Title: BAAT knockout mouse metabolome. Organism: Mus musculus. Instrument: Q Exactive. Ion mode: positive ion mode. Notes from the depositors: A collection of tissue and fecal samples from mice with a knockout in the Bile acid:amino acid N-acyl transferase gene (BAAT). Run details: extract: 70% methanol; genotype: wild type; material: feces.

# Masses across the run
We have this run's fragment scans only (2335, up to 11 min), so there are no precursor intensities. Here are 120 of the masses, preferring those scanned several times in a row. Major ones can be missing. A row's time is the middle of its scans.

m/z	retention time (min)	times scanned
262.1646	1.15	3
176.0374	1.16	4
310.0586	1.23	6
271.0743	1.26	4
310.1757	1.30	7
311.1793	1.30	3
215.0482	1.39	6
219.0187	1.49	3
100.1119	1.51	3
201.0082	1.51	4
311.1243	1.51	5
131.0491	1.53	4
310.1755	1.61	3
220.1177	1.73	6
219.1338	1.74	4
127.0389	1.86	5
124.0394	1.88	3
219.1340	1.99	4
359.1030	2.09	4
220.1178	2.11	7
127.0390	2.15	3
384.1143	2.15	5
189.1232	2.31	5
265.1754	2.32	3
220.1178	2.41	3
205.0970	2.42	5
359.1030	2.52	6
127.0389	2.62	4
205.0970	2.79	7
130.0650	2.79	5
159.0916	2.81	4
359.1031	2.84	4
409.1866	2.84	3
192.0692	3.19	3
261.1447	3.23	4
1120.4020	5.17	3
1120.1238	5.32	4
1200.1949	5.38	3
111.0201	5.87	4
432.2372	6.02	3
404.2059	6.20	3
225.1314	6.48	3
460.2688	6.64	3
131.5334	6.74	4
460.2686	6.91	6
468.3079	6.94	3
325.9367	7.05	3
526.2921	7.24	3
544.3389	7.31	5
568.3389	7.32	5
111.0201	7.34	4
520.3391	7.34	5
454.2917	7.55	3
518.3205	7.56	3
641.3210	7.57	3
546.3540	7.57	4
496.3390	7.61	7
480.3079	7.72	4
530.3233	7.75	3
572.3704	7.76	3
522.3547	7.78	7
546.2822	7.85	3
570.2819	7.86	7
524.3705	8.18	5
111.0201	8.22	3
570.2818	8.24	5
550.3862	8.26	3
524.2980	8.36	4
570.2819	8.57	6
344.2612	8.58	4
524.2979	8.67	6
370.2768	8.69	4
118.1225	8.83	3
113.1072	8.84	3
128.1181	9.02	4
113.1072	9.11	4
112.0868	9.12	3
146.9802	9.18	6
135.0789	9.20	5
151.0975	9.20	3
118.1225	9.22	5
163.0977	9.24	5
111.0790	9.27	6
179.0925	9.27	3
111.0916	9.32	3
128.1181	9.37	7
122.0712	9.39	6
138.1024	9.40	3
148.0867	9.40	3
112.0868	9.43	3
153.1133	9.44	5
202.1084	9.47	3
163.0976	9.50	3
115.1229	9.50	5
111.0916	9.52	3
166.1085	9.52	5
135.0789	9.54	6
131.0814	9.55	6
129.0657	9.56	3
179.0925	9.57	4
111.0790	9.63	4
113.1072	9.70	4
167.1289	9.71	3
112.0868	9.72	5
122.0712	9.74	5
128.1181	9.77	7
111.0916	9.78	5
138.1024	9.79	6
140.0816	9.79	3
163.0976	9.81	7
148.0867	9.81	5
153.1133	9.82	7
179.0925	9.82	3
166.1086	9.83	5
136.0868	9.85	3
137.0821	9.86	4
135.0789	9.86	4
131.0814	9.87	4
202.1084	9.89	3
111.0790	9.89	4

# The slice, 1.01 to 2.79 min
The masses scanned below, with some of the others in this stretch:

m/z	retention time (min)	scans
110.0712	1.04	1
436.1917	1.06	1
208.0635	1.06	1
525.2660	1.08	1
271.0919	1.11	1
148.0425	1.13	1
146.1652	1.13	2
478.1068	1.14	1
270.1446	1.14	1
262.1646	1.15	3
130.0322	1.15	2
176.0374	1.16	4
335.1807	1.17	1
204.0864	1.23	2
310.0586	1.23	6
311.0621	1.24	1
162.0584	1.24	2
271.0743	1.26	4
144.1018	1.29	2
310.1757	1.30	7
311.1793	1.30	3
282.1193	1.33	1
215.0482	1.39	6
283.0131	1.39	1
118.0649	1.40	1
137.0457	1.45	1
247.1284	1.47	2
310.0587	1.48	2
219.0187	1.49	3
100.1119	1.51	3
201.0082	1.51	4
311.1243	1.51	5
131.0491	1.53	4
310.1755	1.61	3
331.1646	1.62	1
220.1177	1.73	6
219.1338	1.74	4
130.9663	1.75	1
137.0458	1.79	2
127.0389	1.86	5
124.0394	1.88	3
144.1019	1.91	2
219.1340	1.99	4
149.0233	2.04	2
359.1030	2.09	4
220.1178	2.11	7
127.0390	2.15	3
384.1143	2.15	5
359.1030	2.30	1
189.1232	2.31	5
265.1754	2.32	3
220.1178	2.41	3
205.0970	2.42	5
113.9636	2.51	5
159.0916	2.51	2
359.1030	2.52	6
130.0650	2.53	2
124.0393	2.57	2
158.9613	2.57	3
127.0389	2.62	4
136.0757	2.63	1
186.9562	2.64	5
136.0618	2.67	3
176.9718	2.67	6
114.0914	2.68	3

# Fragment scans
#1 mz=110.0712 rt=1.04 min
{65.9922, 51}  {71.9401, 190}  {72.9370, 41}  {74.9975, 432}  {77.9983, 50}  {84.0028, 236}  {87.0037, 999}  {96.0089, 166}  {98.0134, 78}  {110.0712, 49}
Best ion formula, uncertain: C5H8N3+. This scan alone may not settle the call. Much of the strong signal is not assigned to this ion.

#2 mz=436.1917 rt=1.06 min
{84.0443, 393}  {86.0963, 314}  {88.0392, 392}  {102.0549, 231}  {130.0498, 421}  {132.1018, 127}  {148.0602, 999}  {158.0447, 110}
By mass alone: 158.0447 C6H8NO4+, 148.0602 C5H10NO4+, 132.1018 C6H14NO2+, 130.0498 C5H8NO3+, 102.0549 C4H8NO2+, 88.0392 C3H6NO2+, 86.0963 C5H12N+, 84.0443 C4H6NO+. Formula: undetermined. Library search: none.

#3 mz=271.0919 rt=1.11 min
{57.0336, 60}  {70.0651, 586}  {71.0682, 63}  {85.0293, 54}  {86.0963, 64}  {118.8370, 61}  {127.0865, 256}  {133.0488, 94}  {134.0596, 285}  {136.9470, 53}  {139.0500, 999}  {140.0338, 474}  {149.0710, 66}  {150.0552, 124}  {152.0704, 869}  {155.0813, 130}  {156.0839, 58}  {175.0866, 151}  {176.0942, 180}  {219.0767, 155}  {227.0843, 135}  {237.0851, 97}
Best ion formula, uncertain: C11H15N2O6+. Estimated probability 0.69.
Possible structures for C11H14N2O6 [M+H]+ (probability):
- 1 Beta-ribofuranosylpyridin-4-one 3-carboxamide, NC(=O)c1cn(C2OC(CO)C(O)C2O)ccc1=O 0.07
- O=C(NC1OC(CO)C(O)C1O)c1ncccc1O (in silico) 0.04
- Clitidine, N=c1ccn(C2OC(CO)C(O)C2O)cc1C(=O)O 0.03
- other 0.86
Peak formulas, by exact mass:
- 57.0336: C3H5O+
- 70.0651: C4H8N+
- 85.0293: C4H5O2+
- 86.0963: C5H12N+
- 127.0865: C6H11N2O+
- 133.0488: C5H9O4+
- 134.0596: C8H8NO+
- 139.0500: C6H7N2O2+
- 140.0338: C6H6NO3+
- 149.0710: C8H9N2O+
- 150.0552: C8H8NO2+
- 152.0704: C8H10NO2+
- 155.0813: C7H11N2O2+
- 175.0866: C10H11N2O+ (loss of CH4O5)
- 176.0942: C10H12N2O+•

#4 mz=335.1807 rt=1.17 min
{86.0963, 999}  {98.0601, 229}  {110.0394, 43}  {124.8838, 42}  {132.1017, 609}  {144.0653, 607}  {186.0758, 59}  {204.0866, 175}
Best ion formula, uncertain: C14H27N2O7+. This ion alone may not settle the call. Estimated probability 0.81.
Peak formulas, by exact mass:
- 86.0963: C5H12N+
- 98.0601: C5H8NO+
- 132.1017: C6H14NO2+
- 144.0653: C6H10NO3+
- 186.0758: C8H12NO4+
- 204.0866: C8H14NO5+

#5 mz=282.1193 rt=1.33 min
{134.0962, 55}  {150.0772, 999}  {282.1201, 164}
Composition C11H16N5O4+; not identified further. Estimated probability 0.97.
Peak formulas, by exact mass:
- 134.0962: C9H12N+
- 150.0772: C6H8N5+
- 282.1201: C11H16N5O4+ precursor

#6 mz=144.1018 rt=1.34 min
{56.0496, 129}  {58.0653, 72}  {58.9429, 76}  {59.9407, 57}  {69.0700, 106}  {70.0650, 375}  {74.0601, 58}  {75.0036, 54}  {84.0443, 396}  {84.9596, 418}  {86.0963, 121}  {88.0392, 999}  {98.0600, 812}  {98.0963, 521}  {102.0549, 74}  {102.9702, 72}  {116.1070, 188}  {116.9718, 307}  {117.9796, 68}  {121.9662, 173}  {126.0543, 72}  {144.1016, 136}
Composition C7H14NO2+; not identified further. Estimated probability 0.99.
Peak formulas, by exact mass:
- 56.0496: C3H6N+ (loss of C4H8O2)
- 58.0653: C3H8N+ (loss of C4H6O2)
- 69.0700: C5H9+ (loss of C2H5NO2)
- 70.0650: C4H8N+ (loss of C3H6O2)
- 74.0601: C3H8NO+ (loss of C4H6O)
- 84.0443: C4H6NO+ (loss of C3H8O)
- 86.0963: C5H12N+ (loss of C2H2O2)
- 88.0392: C3H6NO2+ (loss of C4H8)
- 98.0600: C5H8NO+ (loss of C2H6O)
- 98.0963: C6H12N+ (loss of CH2O2)
- 102.0549: C4H8NO2+ (loss of C3H6)
- 116.1070: C6H14NO+ (loss of CO)
- 144.1016: C7H14NO2+ precursor

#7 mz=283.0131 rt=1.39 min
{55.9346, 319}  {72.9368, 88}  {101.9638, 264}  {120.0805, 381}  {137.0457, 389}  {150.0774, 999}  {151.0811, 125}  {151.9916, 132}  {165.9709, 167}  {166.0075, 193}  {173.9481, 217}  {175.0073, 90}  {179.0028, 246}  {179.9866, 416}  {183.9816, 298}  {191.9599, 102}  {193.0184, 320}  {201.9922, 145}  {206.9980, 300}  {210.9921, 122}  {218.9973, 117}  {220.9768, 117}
Probably not a sample metabolite as such: iron adduct ion, FeC10H13NO5+. Estimated probability 0.84.

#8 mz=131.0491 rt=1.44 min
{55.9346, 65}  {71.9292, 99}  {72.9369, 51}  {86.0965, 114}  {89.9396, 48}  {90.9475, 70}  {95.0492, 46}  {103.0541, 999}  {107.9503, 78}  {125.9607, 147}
[M+H-H2O]+ of Cinnamic acid (C9H8O2); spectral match. O=C(O)C=Cc1ccccc1.
Peak formulas, by exact mass:
- 103.0541: C8H7+ (loss of CO)

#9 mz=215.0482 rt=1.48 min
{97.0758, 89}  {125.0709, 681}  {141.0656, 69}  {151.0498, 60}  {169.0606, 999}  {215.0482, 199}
Best ion formula, uncertain: C8H11N2O3S+. Estimated probability 0.80.
Peak formulas, by exact mass:
- 97.0758: C5H9N2+
- 125.0709: C6H9N2O+ (loss of C2H2O2S)
- 141.0656: C6H9N2O2+ (loss of C2H2OS)
- 151.0498: C7H7N2O2+ (loss of CH4OS)
- 169.0606: C7H9N2O3+ (loss of CH2S)
- 215.0482: C8H11N2O3S+ precursor

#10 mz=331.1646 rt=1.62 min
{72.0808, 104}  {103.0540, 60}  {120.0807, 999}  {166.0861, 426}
Composition C18H23N2O4+; not identified further. Estimated probability 1.00. Class: Carboxylic acids and derivatives.
Peak formulas, by exact mass:
- 72.0808: C4H10N+
- 103.0540: C8H7+
- 120.0807: C8H10N+
- 166.0861: C9H12NO2+

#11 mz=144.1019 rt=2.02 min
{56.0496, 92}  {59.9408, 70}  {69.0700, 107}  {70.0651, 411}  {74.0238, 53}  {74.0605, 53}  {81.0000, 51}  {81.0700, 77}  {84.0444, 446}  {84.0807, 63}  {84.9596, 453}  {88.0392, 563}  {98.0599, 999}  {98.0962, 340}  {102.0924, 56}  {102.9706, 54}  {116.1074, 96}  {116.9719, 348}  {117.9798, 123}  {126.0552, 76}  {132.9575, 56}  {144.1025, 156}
Composition C7H14NO2+; not identified further. Estimated probability 0.99.
Peak formulas, by exact mass:
- 56.0496: C3H6N+ (loss of C4H8O2)
- 69.0700: C5H9+ (loss of C2H5NO2)
- 70.0651: C4H8N+ (loss of C3H6O2)
- 74.0238: C2H4NO2+ (loss of C5H10)
- 74.0605: C3H8NO+ (loss of C4H6O)
- 81.0700: C6H9+ (loss of CH5NO2)
- 84.0444: C4H6NO+ (loss of C3H8O)
- 84.0807: C5H10N+ (loss of C2H4O2)
- 88.0392: C3H6NO2+ (loss of C4H8)
- 98.0599: C5H8NO+ (loss of C2H6O)
- 98.0962: C6H12N+ (loss of CH2O2)
- 116.1074: C6H14NO+ (loss of CO)
- 144.1025: C7H14NO2+ precursor

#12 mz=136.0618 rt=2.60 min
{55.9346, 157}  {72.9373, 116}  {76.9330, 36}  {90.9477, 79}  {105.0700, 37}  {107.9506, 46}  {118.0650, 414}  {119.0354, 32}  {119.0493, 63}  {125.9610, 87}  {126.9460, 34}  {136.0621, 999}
Best ion formula, uncertain: C5H6N5+.

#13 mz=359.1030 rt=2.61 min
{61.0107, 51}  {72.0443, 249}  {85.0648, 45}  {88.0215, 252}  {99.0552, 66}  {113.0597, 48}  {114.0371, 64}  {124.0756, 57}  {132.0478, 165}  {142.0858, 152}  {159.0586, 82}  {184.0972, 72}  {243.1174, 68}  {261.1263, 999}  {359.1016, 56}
Likely Phosphopantetheine, CC(C)(COP(=O)(O)O)C(O)C(=O)NCCC(=O)NCCS (C11H23N2O7PS, [M+H]+). Estimated probability 0.80. Class: Organic phosphoric acids and derivatives.
Possible structures for C11H23N2O7PS [M+H]+ (probability):
- Phosphopantetheine, CC(C)(COP(=O)(O)O)C(O)C(=O)NCCC(=O)NCCS 0.80
- other 0.20
Peak formulas, by exact mass:
- 61.0107: C2H5S+
- 72.0443: C3H6NO+
- 85.0648: C5H9O+
- 88.0215: C3H6NS+
- 99.0552: C4H7N2O+
- 113.0597: C6H9O2+
- 114.0371: C5H8NS+
- 124.0756: C7H10NO+
- 132.0478: C5H10NOS+ (piece *CCC(=O)NCCS)
- 142.0858: C7H12NO2+
- 159.0586: C6H11N2OS+
- 184.0972: C9H14NO3+
- 261.1263: C11H21N2O3S+ (piece *CC(C)(C)C(O)C(=O)NCCC(=O)NCCS)
- 359.1016: C11H24N2O7PS+ precursor

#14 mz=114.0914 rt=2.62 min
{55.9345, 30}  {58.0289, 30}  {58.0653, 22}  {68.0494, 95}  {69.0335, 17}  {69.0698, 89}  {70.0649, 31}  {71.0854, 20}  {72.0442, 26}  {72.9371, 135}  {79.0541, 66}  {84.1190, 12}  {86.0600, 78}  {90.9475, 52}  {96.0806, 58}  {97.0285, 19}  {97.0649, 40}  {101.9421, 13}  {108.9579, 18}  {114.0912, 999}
Likely formula C6H11NO ([M+H]+, ion C6H12NO+). Estimated probability 0.72.
Possible structures for C6H11NO [M+H]+ (probability):
- Caprolactam, OC1=NCCCCC1 0.42
- cyclopentanecarboxamide, NC(=O)C1CCCC1 0.03
- 2-hydroxyhexanenitrile, CCCCC(O)C#N 0.03
- other 0.52
Peak formulas, by exact mass:
- 58.0289: C2H4NO+ (loss of C4H8)
- 58.0653: C3H8N+ (loss of C3H4O)
- 68.0494: C4H6N+ (loss of C2H6O)
- 69.0335: C4H5O+ (loss of C2H7N)
- 69.0698: C5H9+ (loss of CH3NO)
- 70.0649: C4H8N+ (loss of C2H4O)
- 71.0854: C5H11+ (loss of HNCO)
- 72.0442: C3H6NO+ (loss of C3H6)
- 79.0541: C6H7+ (loss of H2O + NH3)
- 86.0600: C4H8NO+ (loss of C2H4)
- 96.0806: C6H10N+ (loss of H2O)
- 97.0649: C6H9O+ (loss of NH3)
- 114.0912: C6H12NO+ precursor

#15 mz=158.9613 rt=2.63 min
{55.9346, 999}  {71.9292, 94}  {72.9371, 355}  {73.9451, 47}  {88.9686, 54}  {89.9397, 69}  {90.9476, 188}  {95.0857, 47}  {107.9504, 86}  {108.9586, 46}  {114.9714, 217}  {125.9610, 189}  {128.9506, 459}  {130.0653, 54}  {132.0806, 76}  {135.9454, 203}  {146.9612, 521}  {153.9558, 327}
Likely salt cluster ion. Estimated probability 0.80.

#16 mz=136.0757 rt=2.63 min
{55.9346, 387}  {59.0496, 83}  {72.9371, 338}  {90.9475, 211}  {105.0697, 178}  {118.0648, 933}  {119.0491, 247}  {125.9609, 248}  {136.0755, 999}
Composition C8H10NO+; not identified further.

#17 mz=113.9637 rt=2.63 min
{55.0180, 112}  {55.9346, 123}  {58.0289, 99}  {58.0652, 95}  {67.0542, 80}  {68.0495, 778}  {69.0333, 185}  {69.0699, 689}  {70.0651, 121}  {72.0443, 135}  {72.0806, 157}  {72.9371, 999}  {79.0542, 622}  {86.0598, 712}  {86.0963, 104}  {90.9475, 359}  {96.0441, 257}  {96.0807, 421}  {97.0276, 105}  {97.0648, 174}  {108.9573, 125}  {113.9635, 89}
Probably not a sample metabolite as such: iron adduct ion, FeC2H4NO+. Estimated probability 0.97.

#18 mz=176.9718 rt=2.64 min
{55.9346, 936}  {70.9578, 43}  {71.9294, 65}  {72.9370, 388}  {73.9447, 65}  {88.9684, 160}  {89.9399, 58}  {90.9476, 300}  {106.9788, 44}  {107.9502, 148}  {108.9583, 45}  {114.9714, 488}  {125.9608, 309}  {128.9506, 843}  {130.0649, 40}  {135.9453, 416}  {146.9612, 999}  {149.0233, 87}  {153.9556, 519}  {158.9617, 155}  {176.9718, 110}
Likely inorganic or metal-containing ion. Estimated probability 0.80.

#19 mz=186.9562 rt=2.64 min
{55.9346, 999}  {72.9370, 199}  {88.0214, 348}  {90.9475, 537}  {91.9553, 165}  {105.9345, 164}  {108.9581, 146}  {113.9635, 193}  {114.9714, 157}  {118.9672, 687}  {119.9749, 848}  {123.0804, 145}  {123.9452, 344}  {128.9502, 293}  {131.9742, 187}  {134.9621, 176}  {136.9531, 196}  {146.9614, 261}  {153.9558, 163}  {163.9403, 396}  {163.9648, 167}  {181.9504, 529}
Likely inorganic or metal-containing ion. Estimated probability 0.80.

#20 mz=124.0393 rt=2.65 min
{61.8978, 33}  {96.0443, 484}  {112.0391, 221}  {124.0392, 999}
Best ion formula, uncertain: C6H6NO2+. Estimated probability 0.68.
Peak formulas, by exact mass:
- 96.0443: C5H6NO+ (loss of CO)
- 124.0392: C6H6NO2+ precursor

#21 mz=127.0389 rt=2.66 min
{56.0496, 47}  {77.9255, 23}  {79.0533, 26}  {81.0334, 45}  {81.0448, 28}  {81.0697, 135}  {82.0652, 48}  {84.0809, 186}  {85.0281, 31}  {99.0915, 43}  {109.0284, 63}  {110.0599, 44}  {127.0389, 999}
Neutral losses: H2O to 109.0284, C2H2O to 85.0281, CH2O2 to 81.0334. By mass alone: 109.0284 C6H5O2+, 85.0281 C4H5O2+, 81.0448 C4H5N2+, 81.0334 C5H5O+. Formula: undetermined. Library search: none.

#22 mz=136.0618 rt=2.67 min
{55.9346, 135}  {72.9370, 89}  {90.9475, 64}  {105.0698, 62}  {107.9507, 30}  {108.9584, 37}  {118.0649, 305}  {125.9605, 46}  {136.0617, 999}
Best ion formula, uncertain: C5H6N5+.

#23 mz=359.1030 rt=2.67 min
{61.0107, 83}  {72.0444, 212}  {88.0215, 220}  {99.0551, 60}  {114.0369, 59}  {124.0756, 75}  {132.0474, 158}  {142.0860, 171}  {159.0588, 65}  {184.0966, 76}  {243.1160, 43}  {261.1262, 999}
Likely Phosphopantetheine, CC(C)(COP(=O)(O)O)C(O)C(=O)NCCC(=O)NCCS (C11H23N2O7PS, [M+H]+). Estimated probability 0.80. Class: Organic phosphoric acids and derivatives.
Possible structures for C11H23N2O7PS [M+H]+ (probability):
- Phosphopantetheine, CC(C)(COP(=O)(O)O)C(O)C(=O)NCCC(=O)NCCS 0.80
- other 0.20
Peak formulas, by exact mass:
- 61.0107: C2H5S+
- 72.0444: C3H6NO+
- 88.0215: C3H6NS+
- 99.0551: C4H7N2O+
- 114.0369: C5H8NS+
- 124.0756: C7H10NO+
- 132.0474: C5H10NOS+ (piece *CCC(=O)NCCS)
- 142.0860: C7H12NO2+
- 159.0588: C6H11N2OS+
- 184.0966: C9H14NO3+
- 261.1262: C11H21N2O3S+ (piece *CC(C)(C)C(O)C(=O)NCCC(=O)NCCS)

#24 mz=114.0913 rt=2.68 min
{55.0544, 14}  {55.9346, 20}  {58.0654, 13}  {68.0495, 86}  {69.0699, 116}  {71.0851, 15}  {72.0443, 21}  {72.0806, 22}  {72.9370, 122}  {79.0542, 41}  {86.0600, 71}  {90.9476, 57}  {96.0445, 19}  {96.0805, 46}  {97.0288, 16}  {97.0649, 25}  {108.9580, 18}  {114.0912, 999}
Likely formula C6H11NO ([M+H]+, ion C6H12NO+). Estimated probability 0.73.
Possible structures for C6H11NO [M+H]+ (probability):
- Caprolactam, OC1=NCCCCC1 0.43
- cyclopentanecarboxamide, NC(=O)C1CCCC1 0.03
- 2-hydroxyhexanenitrile, CCCCC(O)C#N 0.03
- other 0.51
Peak formulas, by exact mass:
- 55.0544: C4H7+ (loss of C2H5NO)
- 58.0654: C3H8N+ (loss of C3H4O)
- 68.0495: C4H6N+ (loss of C2H6O)
- 69.0699: C5H9+ (loss of CH3NO)
- 71.0851: C5H11+ (loss of HNCO)
- 72.0443: C3H6NO+ (loss of C3H6)
- 72.0806: C4H10N+ (loss of C2H2O)
- 79.0542: C6H7+ (loss of H2O + NH3)
- 86.0600: C4H8NO+ (loss of C2H4)
- 96.0805: C6H10N+ (loss of H2O)
- 97.0649: C6H9O+ (loss of NH3)
- 114.0912: C6H12NO+ precursor

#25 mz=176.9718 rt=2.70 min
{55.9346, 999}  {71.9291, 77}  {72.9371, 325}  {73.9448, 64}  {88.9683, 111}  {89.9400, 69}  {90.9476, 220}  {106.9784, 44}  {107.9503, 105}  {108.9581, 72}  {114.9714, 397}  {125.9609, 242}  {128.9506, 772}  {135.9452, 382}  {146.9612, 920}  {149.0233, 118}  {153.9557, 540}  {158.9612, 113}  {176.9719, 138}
Likely inorganic or metal-containing ion. Estimated probability 0.80.

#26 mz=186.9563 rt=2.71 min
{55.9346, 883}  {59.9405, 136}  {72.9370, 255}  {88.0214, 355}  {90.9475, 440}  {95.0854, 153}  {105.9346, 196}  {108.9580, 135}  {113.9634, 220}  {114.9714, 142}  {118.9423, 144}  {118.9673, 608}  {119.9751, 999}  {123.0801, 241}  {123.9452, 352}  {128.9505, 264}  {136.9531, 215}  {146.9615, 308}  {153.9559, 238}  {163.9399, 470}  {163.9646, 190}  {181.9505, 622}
Likely inorganic or metal-containing ion. Estimated probability 0.80.

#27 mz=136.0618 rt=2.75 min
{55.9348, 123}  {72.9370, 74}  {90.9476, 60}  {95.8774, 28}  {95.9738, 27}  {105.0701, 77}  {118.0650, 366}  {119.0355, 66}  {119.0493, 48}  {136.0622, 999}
Best ion formula, uncertain: C5H6N5+.

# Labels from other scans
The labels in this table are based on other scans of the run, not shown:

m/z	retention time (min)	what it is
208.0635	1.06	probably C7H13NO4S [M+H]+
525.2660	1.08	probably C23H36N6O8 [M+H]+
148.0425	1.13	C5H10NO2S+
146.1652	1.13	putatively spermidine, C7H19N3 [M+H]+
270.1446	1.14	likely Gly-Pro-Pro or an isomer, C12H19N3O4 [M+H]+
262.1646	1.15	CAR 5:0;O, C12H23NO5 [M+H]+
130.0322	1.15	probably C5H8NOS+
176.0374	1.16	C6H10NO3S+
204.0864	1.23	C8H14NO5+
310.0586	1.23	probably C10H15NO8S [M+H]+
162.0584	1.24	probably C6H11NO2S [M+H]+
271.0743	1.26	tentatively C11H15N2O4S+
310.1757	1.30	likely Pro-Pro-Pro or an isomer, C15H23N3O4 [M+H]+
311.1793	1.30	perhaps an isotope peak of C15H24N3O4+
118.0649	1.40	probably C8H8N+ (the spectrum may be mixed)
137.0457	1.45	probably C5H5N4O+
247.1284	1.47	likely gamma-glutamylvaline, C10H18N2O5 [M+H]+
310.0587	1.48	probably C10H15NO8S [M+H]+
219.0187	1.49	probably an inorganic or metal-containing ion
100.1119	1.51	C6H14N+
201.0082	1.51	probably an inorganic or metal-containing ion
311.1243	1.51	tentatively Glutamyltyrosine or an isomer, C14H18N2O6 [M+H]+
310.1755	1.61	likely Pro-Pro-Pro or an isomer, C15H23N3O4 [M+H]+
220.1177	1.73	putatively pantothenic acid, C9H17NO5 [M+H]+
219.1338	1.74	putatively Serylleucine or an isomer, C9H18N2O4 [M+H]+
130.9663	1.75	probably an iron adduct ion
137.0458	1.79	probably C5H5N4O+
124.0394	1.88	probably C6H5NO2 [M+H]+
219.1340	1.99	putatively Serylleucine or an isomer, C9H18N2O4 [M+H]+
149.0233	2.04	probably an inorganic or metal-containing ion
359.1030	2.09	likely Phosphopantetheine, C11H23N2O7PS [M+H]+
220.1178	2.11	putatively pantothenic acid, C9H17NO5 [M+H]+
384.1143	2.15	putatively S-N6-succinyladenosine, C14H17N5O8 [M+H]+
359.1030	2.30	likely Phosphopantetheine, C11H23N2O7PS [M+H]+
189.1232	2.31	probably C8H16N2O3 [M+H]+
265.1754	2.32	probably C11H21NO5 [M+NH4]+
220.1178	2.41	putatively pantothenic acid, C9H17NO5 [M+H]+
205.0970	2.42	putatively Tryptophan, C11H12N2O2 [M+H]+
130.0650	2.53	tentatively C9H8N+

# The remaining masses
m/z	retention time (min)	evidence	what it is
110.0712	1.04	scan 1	tentatively C5H8N3+ (the spectrum may be mixed)
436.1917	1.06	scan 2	unlabelled
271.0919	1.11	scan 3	tentatively C11H15N2O6+
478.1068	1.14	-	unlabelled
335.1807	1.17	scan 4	tentatively C14H27N2O7+
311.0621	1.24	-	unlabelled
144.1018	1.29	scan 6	C7H14NO2+
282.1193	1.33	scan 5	C11H16N5O4+
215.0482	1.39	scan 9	tentatively C8H11N2O3S+
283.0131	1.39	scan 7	probably an iron adduct ion
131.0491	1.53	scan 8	putatively Cinnamic acid, C9H8O2 [M+H-H2O]+
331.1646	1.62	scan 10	C18H23N2O4+
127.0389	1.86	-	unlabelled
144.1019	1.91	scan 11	C7H14NO2+
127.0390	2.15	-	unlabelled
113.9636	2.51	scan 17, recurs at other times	probably an iron adduct ion (perhaps background, or a peak's tail)
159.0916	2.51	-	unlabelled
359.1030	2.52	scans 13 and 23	likely Phosphopantetheine, C11H23N2O7PS [M+H]+
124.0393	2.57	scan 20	tentatively C6H6NO2+
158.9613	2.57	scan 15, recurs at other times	probably a salt cluster ion (perhaps background, or a peak's tail)
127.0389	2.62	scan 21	unlabelled
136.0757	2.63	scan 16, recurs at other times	probably C8H10NO+ (perhaps background, or a peak's tail)
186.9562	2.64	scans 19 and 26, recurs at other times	probably an inorganic or metal-containing ion (perhaps background, or a peak's tail)
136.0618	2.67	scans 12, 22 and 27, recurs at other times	tentatively C5H6N5+ (perhaps background, or a peak's tail)
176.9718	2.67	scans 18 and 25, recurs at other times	probably an inorganic or metal-containing ion (perhaps background, or a peak's tail)
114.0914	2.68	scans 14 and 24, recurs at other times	probably C6H11NO [M+H]+ (perhaps background, or a peak's tail)